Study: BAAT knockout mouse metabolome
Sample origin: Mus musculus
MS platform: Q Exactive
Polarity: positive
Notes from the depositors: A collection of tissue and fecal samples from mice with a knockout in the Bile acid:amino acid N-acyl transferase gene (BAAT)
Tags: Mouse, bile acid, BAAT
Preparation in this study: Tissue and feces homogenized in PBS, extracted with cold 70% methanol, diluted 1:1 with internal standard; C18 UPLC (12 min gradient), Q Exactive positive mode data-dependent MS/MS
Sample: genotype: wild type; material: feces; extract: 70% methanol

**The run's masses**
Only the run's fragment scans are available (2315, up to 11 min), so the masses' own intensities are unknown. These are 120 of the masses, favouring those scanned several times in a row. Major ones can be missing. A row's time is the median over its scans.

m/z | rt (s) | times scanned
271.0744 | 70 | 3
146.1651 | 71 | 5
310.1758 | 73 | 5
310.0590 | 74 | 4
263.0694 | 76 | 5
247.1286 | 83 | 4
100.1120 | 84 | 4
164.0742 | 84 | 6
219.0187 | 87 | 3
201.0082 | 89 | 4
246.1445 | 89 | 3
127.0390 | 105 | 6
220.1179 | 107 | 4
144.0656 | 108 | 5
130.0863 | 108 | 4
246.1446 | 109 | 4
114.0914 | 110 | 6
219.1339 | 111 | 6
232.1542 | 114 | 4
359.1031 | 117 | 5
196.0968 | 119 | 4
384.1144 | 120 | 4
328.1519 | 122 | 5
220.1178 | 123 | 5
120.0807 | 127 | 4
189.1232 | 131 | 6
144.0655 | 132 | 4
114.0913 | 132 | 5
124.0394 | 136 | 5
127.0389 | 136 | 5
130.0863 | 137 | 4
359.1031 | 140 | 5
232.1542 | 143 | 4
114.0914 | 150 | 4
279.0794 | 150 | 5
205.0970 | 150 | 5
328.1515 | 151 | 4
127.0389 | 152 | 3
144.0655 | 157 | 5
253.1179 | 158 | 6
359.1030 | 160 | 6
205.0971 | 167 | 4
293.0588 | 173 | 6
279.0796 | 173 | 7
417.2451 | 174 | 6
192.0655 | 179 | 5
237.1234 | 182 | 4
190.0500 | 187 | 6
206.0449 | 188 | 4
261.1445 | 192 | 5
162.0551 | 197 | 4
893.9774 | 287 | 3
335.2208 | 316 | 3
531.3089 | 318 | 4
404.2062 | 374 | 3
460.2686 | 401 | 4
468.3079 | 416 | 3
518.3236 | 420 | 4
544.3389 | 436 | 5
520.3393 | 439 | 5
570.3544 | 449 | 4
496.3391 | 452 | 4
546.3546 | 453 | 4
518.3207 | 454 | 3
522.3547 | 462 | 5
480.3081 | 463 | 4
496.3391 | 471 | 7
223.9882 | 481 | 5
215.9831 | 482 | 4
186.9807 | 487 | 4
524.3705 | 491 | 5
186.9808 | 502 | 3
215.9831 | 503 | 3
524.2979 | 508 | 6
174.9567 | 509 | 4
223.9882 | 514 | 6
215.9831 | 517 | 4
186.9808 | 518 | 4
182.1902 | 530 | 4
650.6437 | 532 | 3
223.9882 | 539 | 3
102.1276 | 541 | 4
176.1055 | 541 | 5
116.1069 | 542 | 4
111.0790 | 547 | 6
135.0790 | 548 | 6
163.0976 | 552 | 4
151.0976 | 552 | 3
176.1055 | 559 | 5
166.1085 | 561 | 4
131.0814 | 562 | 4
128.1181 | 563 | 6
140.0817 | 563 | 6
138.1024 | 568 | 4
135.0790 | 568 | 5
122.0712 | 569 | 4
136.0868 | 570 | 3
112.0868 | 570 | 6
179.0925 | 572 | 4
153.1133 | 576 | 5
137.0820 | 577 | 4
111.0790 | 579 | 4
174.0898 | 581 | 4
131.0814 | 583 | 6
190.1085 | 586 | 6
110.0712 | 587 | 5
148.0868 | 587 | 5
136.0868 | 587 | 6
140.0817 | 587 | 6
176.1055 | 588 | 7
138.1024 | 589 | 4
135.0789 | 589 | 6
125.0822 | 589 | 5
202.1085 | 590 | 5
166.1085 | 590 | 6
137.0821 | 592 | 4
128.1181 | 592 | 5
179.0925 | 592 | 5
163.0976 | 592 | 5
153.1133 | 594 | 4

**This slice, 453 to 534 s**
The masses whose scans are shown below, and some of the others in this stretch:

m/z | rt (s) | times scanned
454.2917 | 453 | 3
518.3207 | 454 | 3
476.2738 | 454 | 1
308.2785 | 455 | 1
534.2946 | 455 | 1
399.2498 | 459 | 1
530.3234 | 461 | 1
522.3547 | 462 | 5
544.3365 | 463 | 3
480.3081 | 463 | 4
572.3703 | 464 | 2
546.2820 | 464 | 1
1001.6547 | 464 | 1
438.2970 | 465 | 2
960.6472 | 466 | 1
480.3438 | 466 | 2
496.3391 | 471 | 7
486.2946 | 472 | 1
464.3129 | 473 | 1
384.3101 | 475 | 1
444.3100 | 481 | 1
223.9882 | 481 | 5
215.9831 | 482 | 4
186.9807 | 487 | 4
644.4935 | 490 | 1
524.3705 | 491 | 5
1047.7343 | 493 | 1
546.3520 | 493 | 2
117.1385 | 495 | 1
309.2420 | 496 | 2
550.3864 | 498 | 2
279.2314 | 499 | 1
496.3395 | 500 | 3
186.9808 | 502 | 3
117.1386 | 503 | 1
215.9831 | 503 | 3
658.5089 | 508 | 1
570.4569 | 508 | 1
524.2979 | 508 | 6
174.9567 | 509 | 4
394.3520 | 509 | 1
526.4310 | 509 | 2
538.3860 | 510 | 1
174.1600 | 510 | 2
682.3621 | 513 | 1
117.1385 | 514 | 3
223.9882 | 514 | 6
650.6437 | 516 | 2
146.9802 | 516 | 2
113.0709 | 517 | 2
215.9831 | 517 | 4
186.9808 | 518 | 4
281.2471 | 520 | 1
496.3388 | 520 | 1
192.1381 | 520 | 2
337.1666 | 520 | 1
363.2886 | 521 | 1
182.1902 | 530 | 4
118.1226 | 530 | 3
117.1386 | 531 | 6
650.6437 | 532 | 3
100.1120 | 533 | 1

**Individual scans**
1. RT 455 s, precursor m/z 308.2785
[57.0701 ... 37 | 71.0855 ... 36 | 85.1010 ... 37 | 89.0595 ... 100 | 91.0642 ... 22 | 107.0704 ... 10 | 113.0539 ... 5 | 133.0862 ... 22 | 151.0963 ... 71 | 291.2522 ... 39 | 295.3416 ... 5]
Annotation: C16H38NO4+; most likely C16H34O4 as [M+NH4]+. No structure assigned. (p = 0.96). Likely class: Organooxygen compounds.
Fragment ions: 57.0701: C4H9+; 71.0855: C5H11+; 85.1010: C6H13+; 107.0704: C4H11O3+; 151.0963: C6H15O4+; 291.2522: C16H35O4+
Ranked candidates for C16H34O4 [M+NH4]+: 49% 2-[2-(2-decoxyethoxy)ethoxy]ethanol, CCCCCCCCCCOCCOCCOCCO; 14% 2-[2-[2-(8-methylnonoxy)ethoxy]ethoxy]ethanol, CC(C)CCCCCCCOCCOCCOCCO; 6% 2-[2-[2-(3-methylnonoxy)ethoxy]ethoxy]ethanol, CCCCCCC(C)CCOCCOCCOCCO; 4% 2-[2-[2-(7-methylnonoxy)ethoxy]ethoxy]ethanol, CCC(C)CCCCCCOCCOCCOCCO; 27% other

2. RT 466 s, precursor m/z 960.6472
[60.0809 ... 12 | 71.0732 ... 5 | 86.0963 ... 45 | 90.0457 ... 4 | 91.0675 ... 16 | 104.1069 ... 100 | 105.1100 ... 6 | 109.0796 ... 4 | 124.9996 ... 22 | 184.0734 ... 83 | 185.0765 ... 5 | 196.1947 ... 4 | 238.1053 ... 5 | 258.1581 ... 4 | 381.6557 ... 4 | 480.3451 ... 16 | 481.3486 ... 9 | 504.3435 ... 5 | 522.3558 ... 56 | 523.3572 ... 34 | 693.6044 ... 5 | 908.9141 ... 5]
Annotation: Fragments with one fitting formula: 104.1069 C5H14NO+, 86.0963 C5H12N+, 60.0809 C3H10N+. Possible markers: 104.1069 (choline).

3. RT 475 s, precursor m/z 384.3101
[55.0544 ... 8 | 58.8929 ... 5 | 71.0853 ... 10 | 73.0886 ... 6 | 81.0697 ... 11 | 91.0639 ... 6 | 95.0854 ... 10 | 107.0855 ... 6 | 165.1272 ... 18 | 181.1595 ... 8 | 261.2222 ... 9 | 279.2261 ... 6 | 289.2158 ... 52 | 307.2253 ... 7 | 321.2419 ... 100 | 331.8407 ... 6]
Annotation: The ion is C22H42NO4+. (p = 0.98).
Fragment ions: 55.0544: C4H7+; 71.0853: C5H11+; 81.0697: C6H9+; 95.0854: C7H11+; 107.0855: C8H11+; 165.1272: C11H17O+; 289.2158: C19H29O2+; 307.2253: C19H31O3+; 321.2419: C20H33O3+

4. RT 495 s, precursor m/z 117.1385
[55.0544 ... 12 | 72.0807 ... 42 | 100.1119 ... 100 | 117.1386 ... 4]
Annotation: C6H17N2+; most likely C6H16N2 as [M+H]+. No structure assigned. (p = 0.99). Likely class: Organonitrogen compounds.
Fragment ions: 55.0544: C4H7+; 72.0807: C4H10N+; 100.1119: C6H14N+; 117.1386: C6H17N2+ precursor

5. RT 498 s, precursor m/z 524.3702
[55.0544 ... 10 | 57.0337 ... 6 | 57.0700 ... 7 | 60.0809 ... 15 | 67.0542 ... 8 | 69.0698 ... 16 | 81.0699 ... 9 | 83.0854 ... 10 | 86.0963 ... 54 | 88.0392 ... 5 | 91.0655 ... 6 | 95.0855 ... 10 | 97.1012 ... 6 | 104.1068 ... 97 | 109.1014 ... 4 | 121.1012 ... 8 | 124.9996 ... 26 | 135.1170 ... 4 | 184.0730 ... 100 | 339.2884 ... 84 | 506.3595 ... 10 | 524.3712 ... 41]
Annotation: [M+H]+ of LPC 18:0, C26H54NO7P (rule-based lipid annotation).
Fragment ions: 55.0544: C4H7+; 57.0337: C3H5O+; 57.0700: C4H9+; 60.0809: C3H10N+; 67.0542: C5H7+; 69.0698: C5H9+; 81.0699: C6H9+; 83.0854: C6H11+; 86.0963: C5H12N+; 88.0392: C3H6NO2+; 95.0855: C7H11+; 97.1012: C7H13+; 104.1068: C5H14NO+; 121.1012: C9H13+; 124.9996: C2H6O4P+; 135.1170: C10H15+; 184.0730: C5H15NO4P+; 339.2884: C21H39O3+; 506.3595: C26H53NO6P+; 524.3712: C26H55NO7P+ precursor

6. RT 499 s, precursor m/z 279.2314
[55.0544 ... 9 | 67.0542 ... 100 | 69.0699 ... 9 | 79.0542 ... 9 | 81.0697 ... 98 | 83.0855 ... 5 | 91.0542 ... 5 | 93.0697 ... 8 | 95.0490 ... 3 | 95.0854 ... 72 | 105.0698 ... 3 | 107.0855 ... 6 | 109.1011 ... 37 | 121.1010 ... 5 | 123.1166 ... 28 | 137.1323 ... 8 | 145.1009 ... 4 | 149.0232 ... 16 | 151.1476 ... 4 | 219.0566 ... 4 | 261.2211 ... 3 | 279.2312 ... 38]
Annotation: The ion is C18H31O2+. (p = 1.00). Likely class: Fatty Acyls.
Fragment ions: 55.0544: C4H7+; 67.0542: C5H7+; 69.0699: C5H9+; 79.0542: C6H7+; 81.0697: C6H9+; 83.0855: C6H11+; 91.0542: C7H7+; 93.0697: C7H9+; 95.0854: C7H11+; 107.0855: C8H11+; 109.1011: C8H13+; 121.1010: C9H13+; 123.1166: C9H15+; 137.1323: C10H17+; 145.1009: C11H13+; 279.2312: C18H31O2+ precursor

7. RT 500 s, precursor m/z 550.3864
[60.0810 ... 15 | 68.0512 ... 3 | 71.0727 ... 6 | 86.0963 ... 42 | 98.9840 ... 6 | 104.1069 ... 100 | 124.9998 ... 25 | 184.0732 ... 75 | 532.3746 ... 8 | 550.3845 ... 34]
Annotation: lysophosphatidylcholine; LPC 20:1; C28H56NO7P; [M+H]+.
Fragment ions: 60.0810: C3H10N+; 86.0963: C5H12N+; 98.9840: H4O4P+; 104.1069: C5H14NO+; 124.9998: C2H6O4P+; 184.0732: C5H15NO4P+; 532.3746: C28H55NO6P+; 550.3845: C28H57NO7P+ precursor

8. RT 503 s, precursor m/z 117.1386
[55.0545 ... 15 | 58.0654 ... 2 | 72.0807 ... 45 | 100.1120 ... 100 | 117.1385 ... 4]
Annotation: C6H17N2+; most likely C6H16N2 as [M+H]+. No structure assigned. (p = 0.99). Likely class: Organonitrogen compounds.
Fragment ions: 55.0545: C4H7+; 72.0807: C4H10N+; 100.1120: C6H14N+; 117.1385: C6H17N2+ precursor

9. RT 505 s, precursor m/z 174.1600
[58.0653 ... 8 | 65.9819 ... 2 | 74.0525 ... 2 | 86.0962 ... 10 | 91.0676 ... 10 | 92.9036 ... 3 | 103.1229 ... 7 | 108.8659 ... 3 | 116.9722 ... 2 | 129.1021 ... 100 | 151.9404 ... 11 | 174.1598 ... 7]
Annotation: The ion is C8H20N3O+. (p = 1.00).
Fragment ions: 58.0653: C3H8N+; 86.0962: C5H12N+; 103.1229: C5H15N2+; 129.1021: C6H13N2O+; 174.1598: C8H20N3O+ precursor
Ranked candidates for C8H19N3O [M+H]+: 20% 1-[3-(dimethylamino)propyl]-3-ethylurea, CCNC(=O)NCCCN(C)C; 80% other

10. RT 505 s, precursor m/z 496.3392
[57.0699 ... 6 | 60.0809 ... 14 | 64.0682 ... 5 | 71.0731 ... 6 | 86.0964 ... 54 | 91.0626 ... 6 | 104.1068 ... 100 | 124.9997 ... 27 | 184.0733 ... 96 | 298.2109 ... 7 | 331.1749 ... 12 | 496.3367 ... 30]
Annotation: Lipid: LPC 16:0 (C24H50NO7P, [M+H]+).
Fragment ions: 57.0699: C4H9+; 60.0809: C3H10N+; 86.0964: C5H12N+; 104.1068: C5H14NO+; 124.9997: C2H6O4P+; 184.0733: C5H15NO4P+; 496.3367: C24H51NO7P+ precursor

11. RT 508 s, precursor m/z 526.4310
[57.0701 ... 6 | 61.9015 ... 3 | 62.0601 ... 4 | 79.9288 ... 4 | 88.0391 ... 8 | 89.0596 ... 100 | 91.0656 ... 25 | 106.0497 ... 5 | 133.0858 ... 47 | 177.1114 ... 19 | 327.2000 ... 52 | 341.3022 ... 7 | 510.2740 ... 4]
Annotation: C27H60NO8+; most likely C27H56O8 as [M+NH4]+. No structure assigned. (p = 0.95). Likely class: Organooxygen compounds.
Fragment ions: 57.0701: C4H9+; 327.2000: C14H31O8+
Ranked candidates for C27H56O8 [M+NH4]+: 19% CCCCCCCCCCCCCOCCOCCOCCOCCOCCOCCOCCO; 10% CCCCCCCCCCCC(C)OCCOCCOCCOCCOCCOCCOCCO (in silico); 71% other

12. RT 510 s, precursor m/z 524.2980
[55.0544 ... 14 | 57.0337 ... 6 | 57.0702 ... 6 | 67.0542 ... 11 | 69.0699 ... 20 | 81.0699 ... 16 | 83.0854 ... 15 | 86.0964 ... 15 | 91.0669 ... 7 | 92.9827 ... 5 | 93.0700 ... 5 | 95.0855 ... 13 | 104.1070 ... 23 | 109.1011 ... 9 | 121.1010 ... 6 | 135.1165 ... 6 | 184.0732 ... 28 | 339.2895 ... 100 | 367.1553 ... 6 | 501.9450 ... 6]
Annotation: [M+H]+ of LPS 18:1, C24H46NO9P. (p = 0.92).
Fragment ions: 55.0544: C4H7+; 57.0337: C3H5O+; 57.0702: C4H9+; 67.0542: C5H7+; 69.0699: C5H9+; 81.0699: C6H9+; 83.0854: C6H11+; 86.0964: C5H12N+; 93.0700: C7H9+; 95.0855: C7H11+; 104.1070: C5H14NO+; 109.1011: C8H13+; 121.1010: C9H13+; 135.1165: C10H15+; 184.0732: C5H15NO4P+; 339.2895: C21H39O3+

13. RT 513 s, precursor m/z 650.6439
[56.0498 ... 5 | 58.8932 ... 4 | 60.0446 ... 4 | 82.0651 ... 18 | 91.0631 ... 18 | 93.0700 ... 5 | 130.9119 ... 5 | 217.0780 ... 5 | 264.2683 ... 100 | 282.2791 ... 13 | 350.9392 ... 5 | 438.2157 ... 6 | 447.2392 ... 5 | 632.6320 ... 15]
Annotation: ceramide; Cer 18:1;O2/24:0; C42H83NO3; [M+H]+.
Fragment ions: 56.0498: C3H6N+; 60.0446: C2H6NO+; 82.0651: C5H8N+; 264.2683: C18H34N+; 282.2791: C18H36NO+; 632.6320: C42H82NO2+

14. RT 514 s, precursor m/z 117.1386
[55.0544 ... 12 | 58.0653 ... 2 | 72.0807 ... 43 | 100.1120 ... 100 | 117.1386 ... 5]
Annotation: C6H17N2+; most likely C6H16N2 as [M+H]+. No structure assigned. (p = 0.99). Likely class: Organonitrogen compounds.
Fragment ions: 55.0544: C4H7+; 72.0807: C4H10N+; 100.1120: C6H14N+; 117.1386: C6H17N2+ precursor

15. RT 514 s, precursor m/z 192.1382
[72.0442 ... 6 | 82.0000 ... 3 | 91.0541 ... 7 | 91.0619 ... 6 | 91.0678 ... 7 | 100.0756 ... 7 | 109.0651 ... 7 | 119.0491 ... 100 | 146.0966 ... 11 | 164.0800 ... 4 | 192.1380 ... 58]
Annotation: C12H17NO, seen as [M+H]+; assigned to DEET, CCN(CC)C(=O)c1cccc(C)c1. (p = 0.94). Likely class: Benzene and substituted derivatives.
Fragment ions: 72.0442: C3H6NO+; 91.0541: C7H7+ (*c1cccc(C)c1); 100.0756: C5H10NO+ (*C(=O)N(CC)CC); 109.0651: C7H9O+; 119.0491: C8H7O+ (*C(=O)c1cccc(C)c1); 146.0966: C10H12N+; 192.1380: C12H18NO+ precursor
Ranked candidates for C12H17NO [M+H]+: 94% DEET, CCN(CC)C(=O)c1cccc(C)c1; 6% other

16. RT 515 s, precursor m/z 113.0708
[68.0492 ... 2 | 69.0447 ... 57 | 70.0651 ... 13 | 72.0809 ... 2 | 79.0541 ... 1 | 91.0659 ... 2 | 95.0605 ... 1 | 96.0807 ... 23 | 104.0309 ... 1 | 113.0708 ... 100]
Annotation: C5H9N2O+; most likely C5H8N2O as [M+H]+. No structure assigned. (p = 0.93).
Fragment ions: 69.0447: C3H5N2+; 70.0651: C4H8N+; 113.0708: C5H9N2O+ precursor
Ranked candidates for C5H8N2O [M+H]+: 23% OCCn1ccnc1; 77% other

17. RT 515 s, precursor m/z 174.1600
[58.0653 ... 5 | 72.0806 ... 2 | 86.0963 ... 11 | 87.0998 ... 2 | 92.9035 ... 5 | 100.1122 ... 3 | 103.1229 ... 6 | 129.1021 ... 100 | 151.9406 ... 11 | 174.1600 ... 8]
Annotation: The ion is C8H20N3O+. (p = 1.00).
Fragment ions: 58.0653: C3H8N+; 86.0963: C5H12N+; 103.1229: C5H15N2+; 129.1021: C6H13N2O+; 174.1600: C8H20N3O+ precursor
Ranked candidates for C8H19N3O [M+H]+: 20% 1-[3-(dimethylamino)propyl]-3-ethylurea, CCNC(=O)NCCCN(C)C; 80% other

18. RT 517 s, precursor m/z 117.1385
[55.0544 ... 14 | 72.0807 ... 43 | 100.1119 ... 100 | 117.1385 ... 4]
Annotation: C6H17N2+; most likely C6H16N2 as [M+H]+. No structure assigned. (p = 0.99).
Fragment ions: 55.0544: C4H7+; 72.0807: C4H10N+; 100.1119: C6H14N+; 117.1385: C6H17N2+ precursor

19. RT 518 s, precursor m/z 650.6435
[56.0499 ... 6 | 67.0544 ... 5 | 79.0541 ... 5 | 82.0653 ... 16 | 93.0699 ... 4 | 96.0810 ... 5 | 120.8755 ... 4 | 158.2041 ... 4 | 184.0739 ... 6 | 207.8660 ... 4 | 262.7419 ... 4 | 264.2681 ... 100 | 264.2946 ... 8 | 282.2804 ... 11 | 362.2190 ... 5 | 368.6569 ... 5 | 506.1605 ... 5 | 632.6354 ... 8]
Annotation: The fragments point to ceramide: Cer 18:1;O2/24:0, C42H83NO3, [M+H]+. Double-bond positions are not determined.
Fragment ions: 56.0499: C3H6N+; 67.0544: C5H7+; 79.0541: C6H7+; 82.0653: C5H8N+; 96.0810: C6H10N+; 264.2681: C18H34N+; 632.6354: C42H82NO2+

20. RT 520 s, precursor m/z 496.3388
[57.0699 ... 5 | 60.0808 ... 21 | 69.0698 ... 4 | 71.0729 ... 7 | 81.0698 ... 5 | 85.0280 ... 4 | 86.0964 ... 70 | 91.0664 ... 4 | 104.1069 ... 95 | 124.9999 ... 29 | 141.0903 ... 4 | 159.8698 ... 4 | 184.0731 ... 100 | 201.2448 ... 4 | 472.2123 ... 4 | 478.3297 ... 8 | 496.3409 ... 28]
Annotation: lysophosphatidylcholine; LPC 16:0; C24H50NO7P; [M+H]+. The spectrum gives chain length, not branching or attachment site.
Fragment ions: 57.0699: C4H9+; 60.0808: C3H10N+; 81.0698: C6H9+; 86.0964: C5H12N+; 104.1069: C5H14NO+; 124.9999: C2H6O4P+; 141.0903: C8H13O2+; 184.0731: C5H15NO4P+; 478.3297: C24H49NO6P+; 496.3409: C24H51NO7P+ precursor

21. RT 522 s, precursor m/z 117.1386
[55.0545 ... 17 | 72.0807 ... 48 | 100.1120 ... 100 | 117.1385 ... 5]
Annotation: C6H17N2+; most likely C6H16N2 as [M+H]+. No structure assigned. (p = 0.99). Likely class: Organonitrogen compounds.
Fragment ions: 55.0545: C4H7+; 72.0807: C4H10N+; 100.1120: C6H14N+; 117.1385: C6H17N2+ precursor

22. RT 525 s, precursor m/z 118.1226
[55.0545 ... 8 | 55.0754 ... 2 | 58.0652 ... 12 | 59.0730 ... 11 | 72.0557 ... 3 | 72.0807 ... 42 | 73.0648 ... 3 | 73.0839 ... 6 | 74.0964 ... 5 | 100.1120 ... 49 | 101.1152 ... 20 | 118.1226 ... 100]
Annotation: C6H16NO+; most likely C6H15NO as [M+H]+. No structure assigned. (p = 0.99).
Fragment ions: 55.0545: C4H7+; 58.0652: C3H8N+; 72.0807: C4H10N+; 73.0648: C4H9O+; 74.0964: C4H12N+; 100.1120: C6H14N+; 118.1226: C6H16NO+ precursor
Ranked candidates for C6H15NO [M+H]+: 38% N,N-Diethylethanolamine, CCN(CC)CCO; 7% 3-(ethylamino)butan-2-ol, CCNC(C)C(C)O; 55% other

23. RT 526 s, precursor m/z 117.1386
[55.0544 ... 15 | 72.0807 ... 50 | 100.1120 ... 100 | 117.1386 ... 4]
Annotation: C6H17N2+; most likely C6H16N2 as [M+H]+. No structure assigned. (p = 0.99). Likely class: Organonitrogen compounds.
Fragment ions: 55.0544: C4H7+; 72.0807: C4H10N+; 100.1120: C6H14N+; 117.1386: C6H17N2+ precursor

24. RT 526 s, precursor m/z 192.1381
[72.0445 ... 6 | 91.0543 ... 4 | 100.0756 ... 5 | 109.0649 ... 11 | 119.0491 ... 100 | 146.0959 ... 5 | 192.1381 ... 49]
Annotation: Level 2: DEET | C12H17NO | [M+H]+ | CCN(CC)C(=O)c1cccc(C)c1 A positional isomer or stereoisomer could give the same spectrum. Belongs to Benzenoids > Benzene and substituted derivatives.
Fragment ions: 72.0445: C3H6NO+; 91.0543: C7H7+ (*c1cccc(C)c1); 100.0756: C5H10NO+ (*C(=O)N(CC)CC); 109.0649: C7H9O+; 119.0491: C8H7O+ (*C(=O)c1cccc(C)c1); 192.1381: C12H18NO+ precursor

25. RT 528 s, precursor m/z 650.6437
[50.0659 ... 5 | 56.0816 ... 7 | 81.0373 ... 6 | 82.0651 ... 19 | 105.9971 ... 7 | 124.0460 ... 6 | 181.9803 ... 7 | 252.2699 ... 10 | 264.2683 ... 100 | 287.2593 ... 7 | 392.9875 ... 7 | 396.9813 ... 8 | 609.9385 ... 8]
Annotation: C42H84NO3+; most likely C42H83NO3 as [M+H]+. No structure assigned. (p = 1.00).
Fragment ions: 82.0651: C5H8N+; 264.2683: C18H34N+

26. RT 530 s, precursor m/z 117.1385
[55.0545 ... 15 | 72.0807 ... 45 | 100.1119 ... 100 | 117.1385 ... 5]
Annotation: C6H17N2+; most likely C6H16N2 as [M+H]+. No structure assigned. (p = 0.99). Likely class: Organonitrogen compounds.
Fragment ions: 55.0545: C4H7+; 72.0807: C4H10N+; 100.1119: C6H14N+; 117.1385: C6H17N2+ precursor

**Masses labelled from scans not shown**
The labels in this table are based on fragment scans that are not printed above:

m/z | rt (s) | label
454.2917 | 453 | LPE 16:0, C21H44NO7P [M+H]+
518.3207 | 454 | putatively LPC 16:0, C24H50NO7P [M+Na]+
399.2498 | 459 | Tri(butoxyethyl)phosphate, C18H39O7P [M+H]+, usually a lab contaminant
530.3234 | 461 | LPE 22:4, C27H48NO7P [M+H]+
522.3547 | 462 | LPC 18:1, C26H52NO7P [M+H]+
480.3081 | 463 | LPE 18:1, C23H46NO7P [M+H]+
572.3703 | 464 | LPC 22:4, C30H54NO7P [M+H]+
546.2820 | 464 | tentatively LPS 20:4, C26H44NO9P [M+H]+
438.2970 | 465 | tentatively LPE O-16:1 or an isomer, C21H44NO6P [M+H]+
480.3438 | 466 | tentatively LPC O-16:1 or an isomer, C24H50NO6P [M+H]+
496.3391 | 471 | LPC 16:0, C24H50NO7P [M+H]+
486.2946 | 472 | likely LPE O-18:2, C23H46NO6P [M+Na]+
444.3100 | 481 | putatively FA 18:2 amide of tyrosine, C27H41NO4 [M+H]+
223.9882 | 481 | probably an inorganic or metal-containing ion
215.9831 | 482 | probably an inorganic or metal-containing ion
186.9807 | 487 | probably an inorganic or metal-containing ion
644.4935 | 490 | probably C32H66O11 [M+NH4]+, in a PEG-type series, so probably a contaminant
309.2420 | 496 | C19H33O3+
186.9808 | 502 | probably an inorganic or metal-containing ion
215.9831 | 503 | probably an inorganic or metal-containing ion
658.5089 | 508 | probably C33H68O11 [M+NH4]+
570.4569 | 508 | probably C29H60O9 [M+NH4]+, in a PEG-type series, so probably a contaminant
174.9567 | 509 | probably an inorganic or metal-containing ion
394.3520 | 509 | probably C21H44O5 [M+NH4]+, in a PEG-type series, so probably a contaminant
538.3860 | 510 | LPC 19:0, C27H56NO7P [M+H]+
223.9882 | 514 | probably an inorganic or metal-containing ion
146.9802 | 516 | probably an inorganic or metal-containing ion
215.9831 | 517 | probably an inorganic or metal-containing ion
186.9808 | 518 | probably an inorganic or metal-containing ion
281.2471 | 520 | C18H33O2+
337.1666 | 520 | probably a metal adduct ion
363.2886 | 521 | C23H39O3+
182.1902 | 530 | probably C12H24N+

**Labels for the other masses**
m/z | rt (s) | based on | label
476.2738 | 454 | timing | probably [M+Na]+ of the molecule that gives 454.2917 (LPE 16:0)
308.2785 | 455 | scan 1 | probably C16H34O4 [M+NH4]+
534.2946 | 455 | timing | probably [M+K]+ of the molecule that gives 518.3207 (putatively LPC 16:0)
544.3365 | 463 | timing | probably [M+Na]+ of the molecule that gives 522.3547 (LPC 18:1)
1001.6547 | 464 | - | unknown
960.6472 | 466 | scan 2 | unknown
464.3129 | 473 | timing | probably [M+H]+ of the molecule that gives 486.2946 (likely LPE O-18:2)
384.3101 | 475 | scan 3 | C22H42NO4+
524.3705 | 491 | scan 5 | LPC 18:0, C26H54NO7P [M+H]+
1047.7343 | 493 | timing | probably [2M+H]+ of the molecule that gives 524.3705 (LPC 18:0)
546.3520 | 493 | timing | probably [M+Na]+ of the molecule that gives 524.3705 (LPC 18:0)
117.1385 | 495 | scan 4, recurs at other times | probably C6H16N2 [M+H]+ (perhaps background, or a peak's tail)
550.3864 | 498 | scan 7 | LPC 20:1, C28H56NO7P [M+H]+
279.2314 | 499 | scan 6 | C18H31O2+
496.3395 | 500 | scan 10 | LPC 16:0, C24H50NO7P [M+H]+
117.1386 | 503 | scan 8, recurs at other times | probably C6H16N2 [M+H]+ (perhaps background, or a peak's tail)
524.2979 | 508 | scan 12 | LPS 18:1, C24H46NO9P [M+H]+
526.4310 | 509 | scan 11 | probably C27H56O8 [M+NH4]+, in a PEG-type series, so probably a contaminant
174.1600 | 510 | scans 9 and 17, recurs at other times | C8H20N3O+ (perhaps background, or a peak's tail)
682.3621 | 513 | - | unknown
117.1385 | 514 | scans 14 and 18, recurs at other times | probably C6H16N2 [M+H]+ (perhaps background, or a peak's tail)
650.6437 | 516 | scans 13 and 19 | Cer 18:1;O2/24:0, C42H83NO3 [M+H]+
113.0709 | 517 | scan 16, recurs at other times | probably C5H8N2O [M+H]+ (perhaps background, or a peak's tail)
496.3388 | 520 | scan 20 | LPC 16:0, C24H50NO7P [M+H]+
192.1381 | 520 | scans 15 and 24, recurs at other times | DEET, C12H17NO [M+H]+ (perhaps background, or a peak's tail)
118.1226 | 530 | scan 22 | probably C6H15NO [M+H]+
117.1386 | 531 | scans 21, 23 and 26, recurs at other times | probably C6H16N2 [M+H]+ (perhaps background, or a peak's tail)
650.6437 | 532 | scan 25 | probably C42H83NO3 [M+H]+
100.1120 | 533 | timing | probably [M+H-H2O]+ of the molecule that gives 118.1226 (C6H15NO)

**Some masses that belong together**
- At 453 s, 2 masses probably come from one molecule, LPE 16:0 (C21H44NO7P): 454.2917 [M+H]+ and 476.2738 [M+Na]+.
- At 454 s, 2 masses probably come from one molecule, putatively LPC 16:0 (C24H50NO7P): 518.3207 [M+Na]+ and 534.2946 [M+K]+.
- At 462 s, 2 masses probably come from one molecule, LPC 18:1 (C26H52NO7P): 522.3547 [M+H]+ and 544.3365 [M+Na]+.
- At 472 s, 2 masses probably come from one molecule, likely LPE O-18:2 (C23H46NO6P): 486.2946 [M+Na]+ and 464.3129 [M+H]+.
- At 491 s, 3 masses probably come from one molecule, LPC 18:0 (C26H54NO7P): 524.3705 [M+H]+, 546.3520 [M+Na]+ and 1047.7343 [2M+H]+.
- At 530 s, 2 masses probably come from one molecule, C6H15NO: 118.1226 [M+H]+ and 100.1120 [M+H-H2O]+.